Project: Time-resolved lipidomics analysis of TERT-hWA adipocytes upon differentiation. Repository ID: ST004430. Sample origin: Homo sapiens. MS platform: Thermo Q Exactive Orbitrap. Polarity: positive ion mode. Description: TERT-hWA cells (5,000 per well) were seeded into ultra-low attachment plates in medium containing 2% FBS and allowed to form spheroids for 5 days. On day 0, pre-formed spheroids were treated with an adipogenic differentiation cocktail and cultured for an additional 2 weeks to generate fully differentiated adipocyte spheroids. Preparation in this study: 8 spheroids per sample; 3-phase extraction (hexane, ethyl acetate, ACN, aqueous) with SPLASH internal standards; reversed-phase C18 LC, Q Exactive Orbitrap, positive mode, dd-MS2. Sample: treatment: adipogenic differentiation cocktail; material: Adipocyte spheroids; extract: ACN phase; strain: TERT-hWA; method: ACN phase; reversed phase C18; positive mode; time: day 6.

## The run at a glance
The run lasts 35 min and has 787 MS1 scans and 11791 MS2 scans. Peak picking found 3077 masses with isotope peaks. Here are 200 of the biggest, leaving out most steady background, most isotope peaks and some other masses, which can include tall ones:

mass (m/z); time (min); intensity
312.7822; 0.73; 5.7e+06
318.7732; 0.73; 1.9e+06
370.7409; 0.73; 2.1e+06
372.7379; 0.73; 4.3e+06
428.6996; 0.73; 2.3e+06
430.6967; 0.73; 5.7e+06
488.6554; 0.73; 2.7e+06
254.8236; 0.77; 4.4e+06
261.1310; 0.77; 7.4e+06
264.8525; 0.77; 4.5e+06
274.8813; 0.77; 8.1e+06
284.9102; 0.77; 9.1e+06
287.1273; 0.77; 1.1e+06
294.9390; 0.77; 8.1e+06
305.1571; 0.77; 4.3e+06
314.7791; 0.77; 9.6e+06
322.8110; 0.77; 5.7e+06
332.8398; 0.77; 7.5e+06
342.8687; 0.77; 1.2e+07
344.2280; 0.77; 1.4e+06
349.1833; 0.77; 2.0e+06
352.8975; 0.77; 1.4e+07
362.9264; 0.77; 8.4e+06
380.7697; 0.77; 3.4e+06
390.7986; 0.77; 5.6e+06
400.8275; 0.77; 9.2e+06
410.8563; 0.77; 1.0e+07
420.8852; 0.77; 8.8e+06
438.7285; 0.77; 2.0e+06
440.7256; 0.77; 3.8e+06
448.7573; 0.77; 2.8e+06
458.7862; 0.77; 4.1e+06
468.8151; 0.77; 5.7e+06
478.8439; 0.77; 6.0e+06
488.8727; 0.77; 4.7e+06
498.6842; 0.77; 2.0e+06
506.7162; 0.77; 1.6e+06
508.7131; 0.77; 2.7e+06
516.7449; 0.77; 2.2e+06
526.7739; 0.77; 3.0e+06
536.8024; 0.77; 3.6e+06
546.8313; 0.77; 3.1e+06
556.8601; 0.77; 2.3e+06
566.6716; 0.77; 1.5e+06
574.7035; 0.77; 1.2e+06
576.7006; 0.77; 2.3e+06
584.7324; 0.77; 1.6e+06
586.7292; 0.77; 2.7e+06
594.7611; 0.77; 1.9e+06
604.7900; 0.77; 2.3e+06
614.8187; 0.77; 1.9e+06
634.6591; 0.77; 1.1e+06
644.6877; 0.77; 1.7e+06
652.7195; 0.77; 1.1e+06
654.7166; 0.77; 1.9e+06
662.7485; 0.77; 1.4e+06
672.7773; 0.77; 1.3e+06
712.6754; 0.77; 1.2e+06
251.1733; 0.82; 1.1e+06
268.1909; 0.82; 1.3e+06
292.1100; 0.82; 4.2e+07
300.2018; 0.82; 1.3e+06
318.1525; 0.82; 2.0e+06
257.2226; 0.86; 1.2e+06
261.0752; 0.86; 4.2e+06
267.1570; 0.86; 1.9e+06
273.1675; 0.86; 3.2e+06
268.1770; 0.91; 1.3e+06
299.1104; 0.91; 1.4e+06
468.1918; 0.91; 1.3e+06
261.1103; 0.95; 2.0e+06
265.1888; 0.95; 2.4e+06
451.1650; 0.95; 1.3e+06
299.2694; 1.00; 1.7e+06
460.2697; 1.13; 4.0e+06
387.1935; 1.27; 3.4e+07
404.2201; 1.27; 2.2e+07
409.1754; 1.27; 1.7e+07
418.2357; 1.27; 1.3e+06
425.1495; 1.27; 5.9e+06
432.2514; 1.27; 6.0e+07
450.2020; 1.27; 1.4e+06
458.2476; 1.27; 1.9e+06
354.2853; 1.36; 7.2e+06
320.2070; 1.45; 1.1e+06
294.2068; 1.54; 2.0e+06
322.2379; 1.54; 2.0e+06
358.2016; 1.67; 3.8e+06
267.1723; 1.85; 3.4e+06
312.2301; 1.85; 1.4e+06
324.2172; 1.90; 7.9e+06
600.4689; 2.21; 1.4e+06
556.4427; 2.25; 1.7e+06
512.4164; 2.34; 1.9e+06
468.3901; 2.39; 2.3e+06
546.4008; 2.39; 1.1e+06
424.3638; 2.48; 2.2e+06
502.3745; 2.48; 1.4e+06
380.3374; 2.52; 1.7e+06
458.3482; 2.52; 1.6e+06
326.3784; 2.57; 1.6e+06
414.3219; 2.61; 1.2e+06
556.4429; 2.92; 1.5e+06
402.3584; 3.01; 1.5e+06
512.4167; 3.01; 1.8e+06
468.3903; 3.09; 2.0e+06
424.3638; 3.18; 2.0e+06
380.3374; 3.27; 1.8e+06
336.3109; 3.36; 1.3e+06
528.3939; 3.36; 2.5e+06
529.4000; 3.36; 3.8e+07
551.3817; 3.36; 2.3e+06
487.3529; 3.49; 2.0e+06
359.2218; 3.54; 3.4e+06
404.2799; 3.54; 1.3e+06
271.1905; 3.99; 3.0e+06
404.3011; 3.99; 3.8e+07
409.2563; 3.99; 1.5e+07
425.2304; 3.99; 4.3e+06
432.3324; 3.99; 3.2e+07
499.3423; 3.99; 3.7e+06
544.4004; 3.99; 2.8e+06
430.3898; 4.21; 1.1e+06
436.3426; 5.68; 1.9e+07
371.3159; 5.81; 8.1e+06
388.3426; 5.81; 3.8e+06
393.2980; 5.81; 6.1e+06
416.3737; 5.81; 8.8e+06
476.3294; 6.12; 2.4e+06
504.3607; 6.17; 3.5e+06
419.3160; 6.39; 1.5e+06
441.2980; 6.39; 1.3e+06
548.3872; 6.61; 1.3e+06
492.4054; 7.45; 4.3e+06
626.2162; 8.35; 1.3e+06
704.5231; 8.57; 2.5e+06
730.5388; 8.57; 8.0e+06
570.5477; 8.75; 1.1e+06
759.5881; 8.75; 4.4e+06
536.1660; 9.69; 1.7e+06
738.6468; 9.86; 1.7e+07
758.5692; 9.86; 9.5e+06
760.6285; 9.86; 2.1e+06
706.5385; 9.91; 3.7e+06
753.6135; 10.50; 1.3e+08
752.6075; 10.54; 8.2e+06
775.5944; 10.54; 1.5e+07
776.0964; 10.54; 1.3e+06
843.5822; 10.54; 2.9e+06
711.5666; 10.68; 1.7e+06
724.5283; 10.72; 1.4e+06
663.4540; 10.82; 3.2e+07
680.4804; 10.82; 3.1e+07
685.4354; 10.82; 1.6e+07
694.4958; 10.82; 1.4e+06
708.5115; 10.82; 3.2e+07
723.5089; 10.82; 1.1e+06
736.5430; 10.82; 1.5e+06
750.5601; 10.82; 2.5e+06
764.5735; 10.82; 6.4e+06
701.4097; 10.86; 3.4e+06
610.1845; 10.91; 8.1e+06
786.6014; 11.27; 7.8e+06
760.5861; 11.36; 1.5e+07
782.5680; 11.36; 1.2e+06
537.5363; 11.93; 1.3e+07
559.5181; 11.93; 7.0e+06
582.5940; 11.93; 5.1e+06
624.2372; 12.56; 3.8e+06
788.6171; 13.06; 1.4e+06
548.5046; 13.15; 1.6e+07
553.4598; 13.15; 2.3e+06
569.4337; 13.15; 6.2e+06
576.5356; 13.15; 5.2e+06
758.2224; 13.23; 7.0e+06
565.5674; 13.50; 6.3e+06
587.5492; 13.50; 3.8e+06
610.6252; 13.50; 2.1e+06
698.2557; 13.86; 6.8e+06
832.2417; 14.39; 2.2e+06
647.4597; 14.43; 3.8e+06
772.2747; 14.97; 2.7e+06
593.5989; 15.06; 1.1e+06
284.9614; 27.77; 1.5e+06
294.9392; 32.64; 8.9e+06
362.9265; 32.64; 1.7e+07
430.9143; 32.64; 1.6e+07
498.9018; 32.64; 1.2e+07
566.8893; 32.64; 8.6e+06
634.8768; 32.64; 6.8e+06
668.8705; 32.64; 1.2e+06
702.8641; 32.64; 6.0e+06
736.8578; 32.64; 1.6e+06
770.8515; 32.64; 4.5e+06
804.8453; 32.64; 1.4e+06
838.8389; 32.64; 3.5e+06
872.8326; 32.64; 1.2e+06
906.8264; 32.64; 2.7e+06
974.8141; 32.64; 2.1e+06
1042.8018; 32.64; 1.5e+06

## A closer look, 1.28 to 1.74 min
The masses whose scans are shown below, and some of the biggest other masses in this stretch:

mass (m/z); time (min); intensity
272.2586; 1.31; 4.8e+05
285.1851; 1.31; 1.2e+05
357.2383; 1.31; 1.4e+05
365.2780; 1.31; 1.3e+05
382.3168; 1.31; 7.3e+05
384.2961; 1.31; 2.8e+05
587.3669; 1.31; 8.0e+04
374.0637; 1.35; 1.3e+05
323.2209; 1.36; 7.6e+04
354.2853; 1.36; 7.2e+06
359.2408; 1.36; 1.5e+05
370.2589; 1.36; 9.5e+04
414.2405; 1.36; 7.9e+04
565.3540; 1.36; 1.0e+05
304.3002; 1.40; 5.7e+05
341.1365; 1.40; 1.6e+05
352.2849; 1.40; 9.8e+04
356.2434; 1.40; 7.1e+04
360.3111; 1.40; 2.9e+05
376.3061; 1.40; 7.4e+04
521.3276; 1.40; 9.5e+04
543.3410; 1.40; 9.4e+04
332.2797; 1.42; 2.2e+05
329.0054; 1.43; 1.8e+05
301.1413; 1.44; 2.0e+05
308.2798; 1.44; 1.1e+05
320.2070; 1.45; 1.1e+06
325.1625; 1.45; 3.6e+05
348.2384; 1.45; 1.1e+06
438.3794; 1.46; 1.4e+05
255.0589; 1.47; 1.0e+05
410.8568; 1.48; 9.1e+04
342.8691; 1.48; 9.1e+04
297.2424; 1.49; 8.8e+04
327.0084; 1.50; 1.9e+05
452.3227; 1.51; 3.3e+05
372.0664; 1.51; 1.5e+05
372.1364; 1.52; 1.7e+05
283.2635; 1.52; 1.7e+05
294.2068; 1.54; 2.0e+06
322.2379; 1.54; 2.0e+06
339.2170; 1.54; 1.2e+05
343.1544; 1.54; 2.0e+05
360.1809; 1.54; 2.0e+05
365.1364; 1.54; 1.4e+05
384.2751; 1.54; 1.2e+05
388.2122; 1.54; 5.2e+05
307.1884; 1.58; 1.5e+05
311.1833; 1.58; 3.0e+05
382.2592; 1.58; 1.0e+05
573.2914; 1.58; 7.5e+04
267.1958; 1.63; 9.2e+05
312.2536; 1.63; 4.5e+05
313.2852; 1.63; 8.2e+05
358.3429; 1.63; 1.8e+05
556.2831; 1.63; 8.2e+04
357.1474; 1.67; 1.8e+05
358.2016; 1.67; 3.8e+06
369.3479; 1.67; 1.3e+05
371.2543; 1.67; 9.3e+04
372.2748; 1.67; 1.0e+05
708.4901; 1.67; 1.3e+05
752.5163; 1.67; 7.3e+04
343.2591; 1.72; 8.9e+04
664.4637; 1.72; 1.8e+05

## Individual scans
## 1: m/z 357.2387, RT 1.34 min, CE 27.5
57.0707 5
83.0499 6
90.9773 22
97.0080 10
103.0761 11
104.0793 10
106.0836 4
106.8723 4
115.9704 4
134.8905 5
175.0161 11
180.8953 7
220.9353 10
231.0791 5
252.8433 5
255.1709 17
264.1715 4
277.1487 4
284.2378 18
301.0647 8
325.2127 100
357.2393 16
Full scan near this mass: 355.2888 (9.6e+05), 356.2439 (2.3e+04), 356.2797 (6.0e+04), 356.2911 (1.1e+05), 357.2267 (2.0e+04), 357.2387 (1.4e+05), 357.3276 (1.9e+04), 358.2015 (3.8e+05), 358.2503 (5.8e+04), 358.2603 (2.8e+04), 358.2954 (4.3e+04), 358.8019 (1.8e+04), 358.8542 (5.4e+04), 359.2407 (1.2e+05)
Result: Ion formula C18H33N2O5+; adduct and structure open. This ion alone may not settle the call.
Peak assignments: m/z 57.0707 C4H9+ | m/z 83.0499 C5H7O+ | m/z 103.0761 C5H11O2+ | m/z 255.1709 C13H23N2O3+ | m/z 325.2127 C17H29N2O4+ | m/z 357.2393 C18H33N2O5+ (precursor)

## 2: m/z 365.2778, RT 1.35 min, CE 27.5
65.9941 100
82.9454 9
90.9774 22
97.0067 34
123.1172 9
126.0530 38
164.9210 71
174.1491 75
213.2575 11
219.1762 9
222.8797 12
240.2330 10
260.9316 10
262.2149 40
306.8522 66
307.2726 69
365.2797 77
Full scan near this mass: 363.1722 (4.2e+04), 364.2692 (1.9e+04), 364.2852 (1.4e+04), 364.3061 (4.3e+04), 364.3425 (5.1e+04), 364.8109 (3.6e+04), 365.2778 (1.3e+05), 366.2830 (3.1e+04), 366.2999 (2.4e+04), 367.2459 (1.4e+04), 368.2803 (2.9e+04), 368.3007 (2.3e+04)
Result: Best ion formula, uncertain: C19H38N2NaO3+.

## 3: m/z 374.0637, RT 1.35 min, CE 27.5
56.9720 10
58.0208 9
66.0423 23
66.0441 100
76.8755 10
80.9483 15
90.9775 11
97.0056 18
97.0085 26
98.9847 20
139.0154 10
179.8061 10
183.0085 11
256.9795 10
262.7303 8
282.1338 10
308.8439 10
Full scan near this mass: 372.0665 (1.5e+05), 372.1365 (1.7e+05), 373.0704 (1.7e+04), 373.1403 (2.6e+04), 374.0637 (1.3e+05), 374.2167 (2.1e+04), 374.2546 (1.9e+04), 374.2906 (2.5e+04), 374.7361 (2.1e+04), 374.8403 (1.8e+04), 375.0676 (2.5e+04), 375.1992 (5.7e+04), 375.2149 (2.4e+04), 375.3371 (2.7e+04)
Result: Reads as inorganic or metal-containing ion. This scan alone may not settle the call.

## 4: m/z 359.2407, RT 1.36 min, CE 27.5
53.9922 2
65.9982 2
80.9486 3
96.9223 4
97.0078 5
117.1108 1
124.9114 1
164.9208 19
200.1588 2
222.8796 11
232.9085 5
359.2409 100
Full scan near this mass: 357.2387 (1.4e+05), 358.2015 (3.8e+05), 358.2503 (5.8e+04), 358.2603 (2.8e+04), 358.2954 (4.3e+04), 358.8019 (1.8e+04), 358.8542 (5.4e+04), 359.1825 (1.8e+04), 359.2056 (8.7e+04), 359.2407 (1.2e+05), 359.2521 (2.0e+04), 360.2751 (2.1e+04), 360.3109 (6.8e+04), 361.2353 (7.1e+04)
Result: Ion formula C17H36NaO6+; adduct and structure open. This ion alone may not settle the call. The spectrum may be mixed.

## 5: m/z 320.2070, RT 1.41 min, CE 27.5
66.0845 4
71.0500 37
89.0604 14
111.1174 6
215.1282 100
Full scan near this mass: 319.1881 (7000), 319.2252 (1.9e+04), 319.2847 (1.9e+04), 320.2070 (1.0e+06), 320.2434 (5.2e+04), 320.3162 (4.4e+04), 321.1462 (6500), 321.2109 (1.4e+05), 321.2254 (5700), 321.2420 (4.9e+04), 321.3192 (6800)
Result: Likely Tributyrin (C4:0), CCCC(=O)OCC(COC(=O)CCC)OC(=O)CCC (C15H26O6, [M+NH4]+).
Ranked candidates for C15H26O6 [M+NH4]+: Tributyrin (C4:0), CCCC(=O)OCC(COC(=O)CCC)OC(=O)CCC: 0.80 | 2,3-bis(2-methylpropanoyloxy)propyl 2-methylpropanoate, CC(C)C(=O)OCC(COC(=O)C(C)C)OC(=O)C(C)C: 0.04 | none of these: 0.16
Peak assignments: m/z 71.0500 C4H7O+ | m/z 89.0604 C4H9O2+ | m/z 111.1174 C8H15+ | m/z 215.1282 C11H19O4+

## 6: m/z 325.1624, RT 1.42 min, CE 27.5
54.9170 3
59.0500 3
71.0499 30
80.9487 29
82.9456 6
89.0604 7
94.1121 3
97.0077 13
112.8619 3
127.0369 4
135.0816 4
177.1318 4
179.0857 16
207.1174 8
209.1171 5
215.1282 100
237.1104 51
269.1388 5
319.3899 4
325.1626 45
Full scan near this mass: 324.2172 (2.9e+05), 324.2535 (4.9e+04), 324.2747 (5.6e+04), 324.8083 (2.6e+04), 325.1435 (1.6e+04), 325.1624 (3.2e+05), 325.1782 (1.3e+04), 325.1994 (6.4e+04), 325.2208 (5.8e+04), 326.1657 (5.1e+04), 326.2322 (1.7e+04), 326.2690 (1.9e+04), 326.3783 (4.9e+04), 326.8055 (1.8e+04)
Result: Elutes with scan 5, and together they fit one molecule, C15H26O6, as [M+NH4]+ there and [M+Na]+ here. Likely Tributyrin (C4:0), CCCC(=O)OCC(COC(=O)CCC)OC(=O)CCC (C15H26O6, [M+Na]+).
Ranked candidates for C15H26O6 [M+Na]+: Tributyrin (C4:0), CCCC(=O)OCC(COC(=O)CCC)OC(=O)CCC: 0.84 | 1,1-di(butanoyloxy)propyl butanoate, CCCC(=O)OC(CC)(OC(=O)CCC)OC(=O)CCC: 0.04 | 2,3-bis(2-methylpropanoyloxy)propyl 2-methylpropanoate, CC(C)C(=O)OCC(COC(=O)C(C)C)OC(=O)C(C)C: 0.03 | none of these: 0.09
Peak assignments: m/z 71.0499 C4H7O+ | m/z 89.0604 C4H9O2+ | m/z 127.0369 C4H8NaO3+ | m/z 209.1171 C12H17O3+ | m/z 215.1282 C11H19O4+ | m/z 237.1104 C11H18NaO4+ | m/z 269.1388 C14H21O5+ | m/z 325.1626 C15H26NaO6+ (precursor)

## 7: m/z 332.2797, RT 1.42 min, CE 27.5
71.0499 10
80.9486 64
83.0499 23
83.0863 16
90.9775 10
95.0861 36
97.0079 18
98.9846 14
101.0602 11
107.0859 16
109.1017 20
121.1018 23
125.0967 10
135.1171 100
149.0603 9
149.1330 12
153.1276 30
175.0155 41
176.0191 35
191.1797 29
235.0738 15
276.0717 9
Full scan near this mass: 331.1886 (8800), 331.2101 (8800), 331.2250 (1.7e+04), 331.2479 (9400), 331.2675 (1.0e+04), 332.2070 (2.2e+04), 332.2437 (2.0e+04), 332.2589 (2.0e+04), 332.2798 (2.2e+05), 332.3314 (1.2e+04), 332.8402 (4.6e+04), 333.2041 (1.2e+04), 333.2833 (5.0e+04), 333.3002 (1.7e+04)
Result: Ion C18H38NO4+, likely [M+NH4]+ of C18H34O4; structure open.
Peak assignments: m/z 71.0499 C4H7O+ | m/z 83.0499 C5H7O+ | m/z 83.0863 C6H11+ | m/z 95.0861 C7H11+ | m/z 101.0602 C5H9O2+ | m/z 107.0859 C8H11+ | m/z 109.1017 C8H13+ | m/z 121.1018 C9H13+ | m/z 125.0967 C8H13O+ | m/z 135.1171 C10H15+ | m/z 149.1330 C11H17+ | m/z 153.1276 C10H17O+

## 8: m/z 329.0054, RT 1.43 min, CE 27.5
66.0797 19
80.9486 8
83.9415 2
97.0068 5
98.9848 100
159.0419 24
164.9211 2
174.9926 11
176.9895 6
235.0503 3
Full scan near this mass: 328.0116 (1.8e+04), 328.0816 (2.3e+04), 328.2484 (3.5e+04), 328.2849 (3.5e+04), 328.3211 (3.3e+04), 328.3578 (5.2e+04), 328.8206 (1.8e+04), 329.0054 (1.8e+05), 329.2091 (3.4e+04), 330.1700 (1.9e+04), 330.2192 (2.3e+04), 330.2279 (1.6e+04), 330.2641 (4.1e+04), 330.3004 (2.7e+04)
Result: Best ion formula, uncertain: C9H19Cl3O4P+. What was isolated is the M+2 isotope of that ion.

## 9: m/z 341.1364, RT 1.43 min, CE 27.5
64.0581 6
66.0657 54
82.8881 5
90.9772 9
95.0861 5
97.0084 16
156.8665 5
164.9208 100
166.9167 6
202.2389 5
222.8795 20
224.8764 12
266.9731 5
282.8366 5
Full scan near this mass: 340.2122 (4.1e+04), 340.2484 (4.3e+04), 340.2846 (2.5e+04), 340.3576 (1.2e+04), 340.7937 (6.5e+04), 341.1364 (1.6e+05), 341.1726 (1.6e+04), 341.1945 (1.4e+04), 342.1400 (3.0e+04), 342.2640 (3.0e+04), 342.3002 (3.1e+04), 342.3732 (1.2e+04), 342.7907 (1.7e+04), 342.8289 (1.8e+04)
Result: Comes out with scan 5, and together they fit one molecule, C15H26O6, as [M+NH4]+ there and [M+K]+ here. That would make the ion C15H26KO6+.

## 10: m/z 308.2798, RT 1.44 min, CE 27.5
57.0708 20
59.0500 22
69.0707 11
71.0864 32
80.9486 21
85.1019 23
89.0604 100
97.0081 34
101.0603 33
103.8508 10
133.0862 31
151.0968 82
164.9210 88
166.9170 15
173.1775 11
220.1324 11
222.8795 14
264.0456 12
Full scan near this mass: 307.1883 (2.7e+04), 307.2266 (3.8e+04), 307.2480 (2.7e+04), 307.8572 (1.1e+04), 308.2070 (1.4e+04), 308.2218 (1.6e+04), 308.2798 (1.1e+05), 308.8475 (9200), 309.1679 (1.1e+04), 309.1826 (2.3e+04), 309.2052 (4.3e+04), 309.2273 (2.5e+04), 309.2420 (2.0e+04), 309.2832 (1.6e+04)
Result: Ion C16H38NO4+, likely [M+NH4]+ of C16H34O4; structure open.
Ranked candidates for C16H34O4 [M+NH4]+: 2-[2-(2-decoxyethoxy)ethoxy]ethanol, CCCCCCCCCCOCCOCCOCCO: 0.21 | 2-[2-(2-decan-2-yloxyethoxy)ethoxy]ethanol, CCCCCCCCC(C)OCCOCCOCCO: 0.16 | 2-[2-[2-(3-methylnonoxy)ethoxy]ethoxy]ethanol, CCCCCCC(C)CCOCCOCCOCCO: 0.03 | 2-[2-(2-decan-3-yloxyethoxy)ethoxy]ethanol, CCCCCCCC(CC)OCCOCCOCCO: 0.03 | none of these: 0.57
Peak assignments: m/z 57.0708 C4H9+ | m/z 59.0500 C3H7O+ | m/z 69.0707 C5H9+ | m/z 71.0864 C5H11+ | m/z 85.1019 C6H13+ | m/z 101.0603 C5H9O2+ | m/z 151.0968 C6H15O4+

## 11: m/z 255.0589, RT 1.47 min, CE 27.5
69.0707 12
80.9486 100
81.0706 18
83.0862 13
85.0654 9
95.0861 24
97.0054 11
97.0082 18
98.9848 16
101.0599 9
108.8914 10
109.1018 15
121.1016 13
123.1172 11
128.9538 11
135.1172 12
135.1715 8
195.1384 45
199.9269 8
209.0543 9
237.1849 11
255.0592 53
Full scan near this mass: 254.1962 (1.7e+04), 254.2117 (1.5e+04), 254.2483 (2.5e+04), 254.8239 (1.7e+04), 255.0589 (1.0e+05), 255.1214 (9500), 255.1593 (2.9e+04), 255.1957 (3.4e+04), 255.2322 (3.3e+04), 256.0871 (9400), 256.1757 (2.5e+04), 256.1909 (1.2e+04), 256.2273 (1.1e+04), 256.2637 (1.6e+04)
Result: Fragments with one fitting formula: 101.0599 C5H9O2+. The spectrum may be mixed.

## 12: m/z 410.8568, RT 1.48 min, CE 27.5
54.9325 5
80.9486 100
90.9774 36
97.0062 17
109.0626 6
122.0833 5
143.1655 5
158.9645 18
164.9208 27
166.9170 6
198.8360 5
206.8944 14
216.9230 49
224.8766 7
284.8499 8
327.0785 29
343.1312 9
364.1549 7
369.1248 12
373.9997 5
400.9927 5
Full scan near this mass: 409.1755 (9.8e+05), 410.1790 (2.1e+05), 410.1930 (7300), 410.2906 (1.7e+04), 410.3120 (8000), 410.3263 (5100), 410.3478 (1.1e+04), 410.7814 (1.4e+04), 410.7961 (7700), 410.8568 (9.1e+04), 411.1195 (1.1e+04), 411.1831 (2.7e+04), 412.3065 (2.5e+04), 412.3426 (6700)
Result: Probably not a sample metabolite as such: salt cluster ion, C4H4O8Cl2Na7+.

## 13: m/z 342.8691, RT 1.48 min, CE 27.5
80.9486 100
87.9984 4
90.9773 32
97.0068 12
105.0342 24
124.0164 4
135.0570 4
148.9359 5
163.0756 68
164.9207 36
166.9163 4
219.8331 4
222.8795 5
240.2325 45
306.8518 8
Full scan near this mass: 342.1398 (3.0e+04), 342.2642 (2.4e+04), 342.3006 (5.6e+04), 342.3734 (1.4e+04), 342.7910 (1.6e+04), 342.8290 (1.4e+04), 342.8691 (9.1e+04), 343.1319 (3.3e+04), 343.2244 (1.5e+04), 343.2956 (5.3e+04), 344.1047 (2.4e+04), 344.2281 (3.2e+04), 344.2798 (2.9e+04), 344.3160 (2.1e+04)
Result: Reads as inorganic or metal-containing ion. The spectrum may be mixed.

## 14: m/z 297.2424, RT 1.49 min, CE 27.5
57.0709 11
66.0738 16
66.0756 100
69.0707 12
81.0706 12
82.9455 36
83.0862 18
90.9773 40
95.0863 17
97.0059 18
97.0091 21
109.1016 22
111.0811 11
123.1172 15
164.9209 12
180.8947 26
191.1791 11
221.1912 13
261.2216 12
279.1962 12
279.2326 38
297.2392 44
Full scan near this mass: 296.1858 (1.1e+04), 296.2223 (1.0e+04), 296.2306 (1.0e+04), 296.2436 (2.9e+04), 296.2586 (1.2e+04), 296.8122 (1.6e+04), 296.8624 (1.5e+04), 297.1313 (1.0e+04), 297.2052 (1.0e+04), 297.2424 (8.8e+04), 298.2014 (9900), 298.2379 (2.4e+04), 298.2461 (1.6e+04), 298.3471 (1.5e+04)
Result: Best ion formula, uncertain: C18H33O3+. Some main peaks are unassigned, so the spectrum may be mixed.

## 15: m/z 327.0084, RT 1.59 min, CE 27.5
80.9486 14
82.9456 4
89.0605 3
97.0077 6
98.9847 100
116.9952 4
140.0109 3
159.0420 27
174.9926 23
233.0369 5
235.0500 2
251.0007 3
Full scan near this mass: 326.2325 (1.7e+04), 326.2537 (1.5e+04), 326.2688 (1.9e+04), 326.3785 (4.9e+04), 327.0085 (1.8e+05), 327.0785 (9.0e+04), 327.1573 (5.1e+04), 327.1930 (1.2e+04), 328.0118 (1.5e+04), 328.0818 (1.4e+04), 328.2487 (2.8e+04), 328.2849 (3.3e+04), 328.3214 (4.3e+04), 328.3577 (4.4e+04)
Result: Best ion formula, uncertain: C9H19Cl3O4P+. The spectrum may be mixed.

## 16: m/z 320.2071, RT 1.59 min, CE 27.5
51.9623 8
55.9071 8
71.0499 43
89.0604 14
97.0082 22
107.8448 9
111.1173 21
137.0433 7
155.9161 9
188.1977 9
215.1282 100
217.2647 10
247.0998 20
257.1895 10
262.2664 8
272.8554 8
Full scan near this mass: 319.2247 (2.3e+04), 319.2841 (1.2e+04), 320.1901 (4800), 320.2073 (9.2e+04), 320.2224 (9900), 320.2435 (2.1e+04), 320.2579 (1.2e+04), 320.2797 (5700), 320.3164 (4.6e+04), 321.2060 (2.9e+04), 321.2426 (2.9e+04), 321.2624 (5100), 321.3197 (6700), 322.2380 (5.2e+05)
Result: Likely Tributyrin (C4:0), CCCC(=O)OCC(COC(=O)CCC)OC(=O)CCC (C15H26O6, [M+NH4]+). This scan alone may not settle the call. The spectrum may be mixed.
Ranked candidates for C15H26O6 [M+NH4]+: Tributyrin (C4:0), CCCC(=O)OCC(COC(=O)CCC)OC(=O)CCC: 0.75 | 2,3-bis(2-methylpropanoyloxy)propyl 2-methylpropanoate, CC(C)C(=O)OCC(COC(=O)C(C)C)OC(=O)C(C)C: 0.04 | none of these: 0.21
Peak assignments: m/z 71.0499 C4H7O+ | m/z 89.0604 C4H9O2+ | m/z 111.1173 C8H15+ | m/z 215.1282 C11H19O4+

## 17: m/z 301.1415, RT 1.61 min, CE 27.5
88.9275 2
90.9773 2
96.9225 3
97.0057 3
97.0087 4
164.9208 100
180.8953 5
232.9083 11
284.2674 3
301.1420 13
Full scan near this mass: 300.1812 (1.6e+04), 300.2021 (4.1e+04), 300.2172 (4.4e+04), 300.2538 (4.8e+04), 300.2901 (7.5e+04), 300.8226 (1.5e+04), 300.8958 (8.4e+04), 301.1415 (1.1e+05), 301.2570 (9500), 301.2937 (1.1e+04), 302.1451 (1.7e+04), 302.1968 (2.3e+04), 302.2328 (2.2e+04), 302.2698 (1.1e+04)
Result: Ion formula C16H22NaO4+; adduct and structure open. This ion alone may not settle the call. Some main peaks are unassigned, so the spectrum may be mixed. The spectrum may be mixed.

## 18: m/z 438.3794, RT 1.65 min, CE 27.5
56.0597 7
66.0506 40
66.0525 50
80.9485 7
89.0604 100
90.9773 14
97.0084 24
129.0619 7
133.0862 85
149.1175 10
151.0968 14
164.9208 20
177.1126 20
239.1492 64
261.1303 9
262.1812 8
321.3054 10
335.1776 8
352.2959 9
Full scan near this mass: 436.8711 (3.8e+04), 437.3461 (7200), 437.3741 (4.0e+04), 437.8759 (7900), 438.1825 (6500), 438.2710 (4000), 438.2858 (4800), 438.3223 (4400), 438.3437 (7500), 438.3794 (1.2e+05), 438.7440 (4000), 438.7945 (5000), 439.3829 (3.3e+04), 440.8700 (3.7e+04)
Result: Ion C23H52NO6+, likely [M+NH4]+ of C23H48O6; structure open.
Ranked candidates for C23H48O6 [M+NH4]+: 2-[2-[2-[2-(2-tridecoxyethoxy)ethoxy]ethoxy]ethoxy]ethanol, CCCCCCCCCCCCCOCCOCCOCCOCCOCCO: 0.14 | CCCCCCCCCCCC(C)OCCOCCOCCOCCOCCO (in silico): 0.08 | none of these: 0.78
Peak assignments: m/z 149.1175 C7H17O3+ | m/z 151.0968 C6H15O4+ | m/z 239.1492 C10H23O6+

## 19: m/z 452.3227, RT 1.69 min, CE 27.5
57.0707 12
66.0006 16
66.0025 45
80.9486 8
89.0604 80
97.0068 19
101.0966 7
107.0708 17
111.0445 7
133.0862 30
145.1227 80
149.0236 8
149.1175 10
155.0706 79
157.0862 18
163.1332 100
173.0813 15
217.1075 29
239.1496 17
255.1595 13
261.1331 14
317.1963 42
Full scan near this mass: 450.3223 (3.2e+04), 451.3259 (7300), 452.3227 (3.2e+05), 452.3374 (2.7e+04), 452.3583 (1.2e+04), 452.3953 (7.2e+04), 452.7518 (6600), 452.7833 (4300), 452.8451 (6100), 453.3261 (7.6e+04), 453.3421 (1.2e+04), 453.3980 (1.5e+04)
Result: Likely Bis[2-(2-butoxyethoxy)ethyl] hexandioate, CCCCOCCOCCOC(=O)CCCCC(=O)OCCOCCOCCCC (C22H42O8, [M+NH4]+).
Ranked candidates for C22H42O8 [M+NH4]+: Bis[2-(2-butoxyethoxy)ethyl] hexandioate, CCCCOCCOCCOC(=O)CCCCC(=O)OCCOCCOCCCC: 0.70 | none of these: 0.30
Peak assignments: m/z 57.0707 C4H9+ | m/z 89.0604 C4H9O2+ | m/z 101.0966 C6H13O+ | m/z 107.0708 C4H11O3+ | m/z 111.0445 C6H7O2+ | m/z 133.0862 C6H13O3+ | m/z 145.1227 C8H17O2+ | m/z 149.0236 C8H5O3+ | m/z 149.1175 C7H17O3+ | m/z 155.0706 C8H11O3+ | m/z 157.0862 C8H13O3+ | m/z 163.1332 C8H19O3+ | m/z 173.0813 C8H13O4+ | m/z 217.1075 C10H17O5+ | m/z 239.1496 C10H23O6+

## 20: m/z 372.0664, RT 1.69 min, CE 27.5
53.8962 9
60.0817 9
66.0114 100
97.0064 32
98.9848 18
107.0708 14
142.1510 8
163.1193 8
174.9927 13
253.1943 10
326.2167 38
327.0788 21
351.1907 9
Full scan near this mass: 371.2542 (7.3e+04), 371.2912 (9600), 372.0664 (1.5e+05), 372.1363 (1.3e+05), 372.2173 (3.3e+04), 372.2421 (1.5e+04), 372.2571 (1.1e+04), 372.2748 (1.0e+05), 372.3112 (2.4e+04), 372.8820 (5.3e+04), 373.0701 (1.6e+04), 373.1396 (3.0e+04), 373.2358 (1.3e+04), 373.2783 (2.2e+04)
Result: Reads as inorganic or metal-containing ion. This scan alone may not settle the call. The spectrum may be mixed.

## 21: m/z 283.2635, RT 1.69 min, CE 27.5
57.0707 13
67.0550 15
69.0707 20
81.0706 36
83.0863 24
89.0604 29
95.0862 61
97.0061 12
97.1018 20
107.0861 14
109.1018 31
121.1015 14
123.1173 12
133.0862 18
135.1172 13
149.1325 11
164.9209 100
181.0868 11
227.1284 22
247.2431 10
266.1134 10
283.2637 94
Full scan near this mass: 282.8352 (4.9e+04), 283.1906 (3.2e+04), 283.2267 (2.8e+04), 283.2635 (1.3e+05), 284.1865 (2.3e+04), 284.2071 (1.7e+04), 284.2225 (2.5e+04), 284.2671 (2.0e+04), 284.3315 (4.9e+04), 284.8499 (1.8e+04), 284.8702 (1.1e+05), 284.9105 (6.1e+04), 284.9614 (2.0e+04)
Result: Ion C18H35O2+, likely [M+H]+ of C18H34O2; structure open. The spectrum may be mixed.
Peak assignments: m/z 57.0707 C4H9+ | m/z 67.0550 C5H7+ | m/z 69.0707 C5H9+ | m/z 81.0706 C6H9+ | m/z 83.0863 C6H11+ | m/z 95.0862 C7H11+ | m/z 97.1018 C7H13+ | m/z 107.0861 C8H11+ | m/z 109.1018 C8H13+ | m/z 121.1015 C9H13+ | m/z 123.1173 C9H15+ | m/z 135.1172 C10H15+ | m/z 149.1325 C11H17+ | m/z 247.2431 C18H31+ | m/z 283.2637 C18H35O2+ (precursor)

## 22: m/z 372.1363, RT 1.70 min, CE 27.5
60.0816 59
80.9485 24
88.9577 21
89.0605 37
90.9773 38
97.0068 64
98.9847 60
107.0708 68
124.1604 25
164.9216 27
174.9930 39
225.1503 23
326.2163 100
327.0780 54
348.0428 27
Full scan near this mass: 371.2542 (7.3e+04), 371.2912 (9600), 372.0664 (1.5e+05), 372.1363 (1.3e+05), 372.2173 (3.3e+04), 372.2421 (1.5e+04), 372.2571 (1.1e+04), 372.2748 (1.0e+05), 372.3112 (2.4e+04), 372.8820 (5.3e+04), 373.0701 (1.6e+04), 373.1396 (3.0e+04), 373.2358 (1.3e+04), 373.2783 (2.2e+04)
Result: Losses from the precursor: C2H7N to 327.0780. Fragments with one fitting formula: 107.0708 C4H11O3+. The spectrum may be mixed.

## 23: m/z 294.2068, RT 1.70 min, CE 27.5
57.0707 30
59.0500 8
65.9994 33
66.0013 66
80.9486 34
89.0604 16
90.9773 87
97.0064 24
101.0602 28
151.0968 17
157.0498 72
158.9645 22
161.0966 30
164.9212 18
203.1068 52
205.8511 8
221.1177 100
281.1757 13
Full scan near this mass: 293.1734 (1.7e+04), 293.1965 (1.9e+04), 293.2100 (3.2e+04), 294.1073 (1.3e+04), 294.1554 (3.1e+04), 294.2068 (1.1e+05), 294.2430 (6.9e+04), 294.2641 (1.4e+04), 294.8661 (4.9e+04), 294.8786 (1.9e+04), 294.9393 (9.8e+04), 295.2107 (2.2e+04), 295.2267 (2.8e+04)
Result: Ion formula C17H28NO3+; adduct and structure open. Some main peaks are unassigned, so the spectrum may be mixed. The spectrum may be mixed.

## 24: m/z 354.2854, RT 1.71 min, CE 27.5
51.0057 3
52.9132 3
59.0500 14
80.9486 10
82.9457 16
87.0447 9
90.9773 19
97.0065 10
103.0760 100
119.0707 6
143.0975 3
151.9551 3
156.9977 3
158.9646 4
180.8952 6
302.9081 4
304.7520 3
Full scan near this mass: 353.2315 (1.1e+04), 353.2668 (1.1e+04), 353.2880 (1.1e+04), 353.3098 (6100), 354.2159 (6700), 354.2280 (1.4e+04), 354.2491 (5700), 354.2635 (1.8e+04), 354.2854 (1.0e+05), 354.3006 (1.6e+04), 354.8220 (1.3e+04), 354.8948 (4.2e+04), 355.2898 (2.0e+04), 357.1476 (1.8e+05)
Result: Ion C17H40NO6+, likely [M+NH4]+ of C17H36O6; structure open. This scan alone may not settle the call.
Ranked candidates for C17H36O6 [M+NH4]+: CCCCCCOCCOCCOCCOCCOCCOC: 0.11 | none of these: 0.89
Peak assignments: m/z 59.0500 C3H7O+ | m/z 87.0447 C4H7O2+ | m/z 103.0760 C5H11O2+ | m/z 119.0707 C5H11O3+

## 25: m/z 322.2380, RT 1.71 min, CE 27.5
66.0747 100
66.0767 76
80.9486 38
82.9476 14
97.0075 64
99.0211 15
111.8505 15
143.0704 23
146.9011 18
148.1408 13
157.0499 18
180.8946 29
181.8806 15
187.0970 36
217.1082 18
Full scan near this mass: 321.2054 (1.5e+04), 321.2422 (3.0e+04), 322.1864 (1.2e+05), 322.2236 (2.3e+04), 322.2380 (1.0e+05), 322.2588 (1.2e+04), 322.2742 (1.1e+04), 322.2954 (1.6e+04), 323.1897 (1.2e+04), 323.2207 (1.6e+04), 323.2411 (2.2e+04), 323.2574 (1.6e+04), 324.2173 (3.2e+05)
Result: Best ion formula, uncertain: C19H32NO3+. This scan alone may not settle the call. Some main peaks are unassigned, so the spectrum may be mixed. The spectrum may be mixed.

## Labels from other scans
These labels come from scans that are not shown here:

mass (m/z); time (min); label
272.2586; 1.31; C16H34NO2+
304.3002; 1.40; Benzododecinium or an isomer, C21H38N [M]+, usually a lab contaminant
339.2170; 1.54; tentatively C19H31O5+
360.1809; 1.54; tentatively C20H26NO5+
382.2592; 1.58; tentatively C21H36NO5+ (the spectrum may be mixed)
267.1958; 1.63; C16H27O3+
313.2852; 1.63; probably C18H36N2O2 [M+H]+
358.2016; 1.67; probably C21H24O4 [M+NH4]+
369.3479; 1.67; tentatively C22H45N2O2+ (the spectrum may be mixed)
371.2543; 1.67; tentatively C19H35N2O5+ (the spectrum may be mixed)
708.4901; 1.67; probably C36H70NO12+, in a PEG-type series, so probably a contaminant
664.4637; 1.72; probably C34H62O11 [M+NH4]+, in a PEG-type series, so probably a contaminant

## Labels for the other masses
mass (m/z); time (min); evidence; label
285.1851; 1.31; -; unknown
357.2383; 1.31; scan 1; probably C18H33N2O5+
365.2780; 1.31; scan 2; tentatively C19H38N2NaO3+
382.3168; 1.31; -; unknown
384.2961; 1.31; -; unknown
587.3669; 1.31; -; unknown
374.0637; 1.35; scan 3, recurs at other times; probably an inorganic or metal-containing ion (perhaps background, or a peak's tail)
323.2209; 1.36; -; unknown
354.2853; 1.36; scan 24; probably C17H36O6 [M+NH4]+
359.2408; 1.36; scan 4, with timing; probably [M+Na]+ of the molecule that gives 354.2853 (C17H36O6)
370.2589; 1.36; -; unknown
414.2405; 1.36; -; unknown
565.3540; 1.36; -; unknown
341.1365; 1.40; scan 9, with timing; probably [M+K]+ of the molecule that gives 320.2070 (likely Tributyrin (C4:0))
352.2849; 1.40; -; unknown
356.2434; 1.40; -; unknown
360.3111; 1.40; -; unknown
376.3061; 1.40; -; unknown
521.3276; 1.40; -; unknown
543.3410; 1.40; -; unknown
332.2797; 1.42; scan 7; probably C18H34O4 [M+NH4]+
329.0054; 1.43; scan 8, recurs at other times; perhaps an isotope peak of C9H19Cl3O4P+ (perhaps background, or a peak's tail)
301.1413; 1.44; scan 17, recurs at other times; probably C16H22NaO4+ (the spectrum may be mixed) (perhaps background, or a peak's tail)
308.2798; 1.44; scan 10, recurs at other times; probably C16H34O4 [M+NH4]+ (perhaps background, or a peak's tail)
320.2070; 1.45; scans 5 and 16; likely Tributyrin (C4:0), C15H26O6 [M+NH4]+
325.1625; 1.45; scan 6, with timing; probably [M+Na]+ of the molecule that gives 320.2070 (likely Tributyrin (C4:0))
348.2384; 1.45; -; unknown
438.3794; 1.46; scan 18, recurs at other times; probably C23H48O6 [M+NH4]+ (perhaps background, or a peak's tail)
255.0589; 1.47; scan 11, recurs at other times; unknown (perhaps background, or a peak's tail)
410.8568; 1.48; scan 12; probably a salt cluster ion
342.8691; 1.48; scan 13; probably an inorganic or metal-containing ion
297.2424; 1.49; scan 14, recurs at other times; tentatively C18H33O3+ (the spectrum may be mixed) (perhaps background, or a peak's tail)
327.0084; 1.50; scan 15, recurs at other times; tentatively C9H19Cl3O4P+ (the spectrum may be mixed) (perhaps background, or a peak's tail)
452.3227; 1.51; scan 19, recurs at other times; likely Bis[2-(2-butoxyethoxy)ethyl] hexandioate, C22H42O8 [M+NH4]+, usually a lab contaminant (perhaps background, or a peak's tail)
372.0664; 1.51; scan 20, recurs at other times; probably an inorganic or metal-containing ion (perhaps background, or a peak's tail)
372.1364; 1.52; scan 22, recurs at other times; unknown (perhaps background, or a peak's tail)
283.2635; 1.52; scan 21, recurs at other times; probably C18H34O2 [M+H]+ (the spectrum may be mixed) (perhaps background, or a peak's tail)
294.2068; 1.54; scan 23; probably C17H28NO3+ (the spectrum may be mixed)
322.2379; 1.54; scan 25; tentatively C19H32NO3+ (the spectrum may be mixed)
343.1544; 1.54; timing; probably [M+H]+ of the molecule that gives 360.1809 (tentatively C20H22O5)
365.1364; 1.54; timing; probably [M+Na]+ of the molecule that gives 360.1809 (tentatively C20H22O5)
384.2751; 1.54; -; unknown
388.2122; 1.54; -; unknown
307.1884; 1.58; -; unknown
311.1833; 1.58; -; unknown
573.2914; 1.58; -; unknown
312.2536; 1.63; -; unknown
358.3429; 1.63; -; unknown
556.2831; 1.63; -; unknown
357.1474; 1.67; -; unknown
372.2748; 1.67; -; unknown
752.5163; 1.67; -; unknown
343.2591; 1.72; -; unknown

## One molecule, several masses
- At 1.36 min, 2 masses probably come from one molecule, C17H36O6: 354.2853 [M+NH4]+ and 359.2408 [M+Na]+.
- At 1.45 min, 3 masses probably come from one molecule, likely Tributyrin (C4:0) (C15H26O6): 320.2070 [M+NH4]+, 325.1625 [M+Na]+ and 341.1365 [M+K]+.
- At 1.54 min, 3 masses probably come from one molecule, C20H22O5: 360.1809 [M+NH4]+, 343.1544 [M+H]+ and 365.1364 [M+Na]+.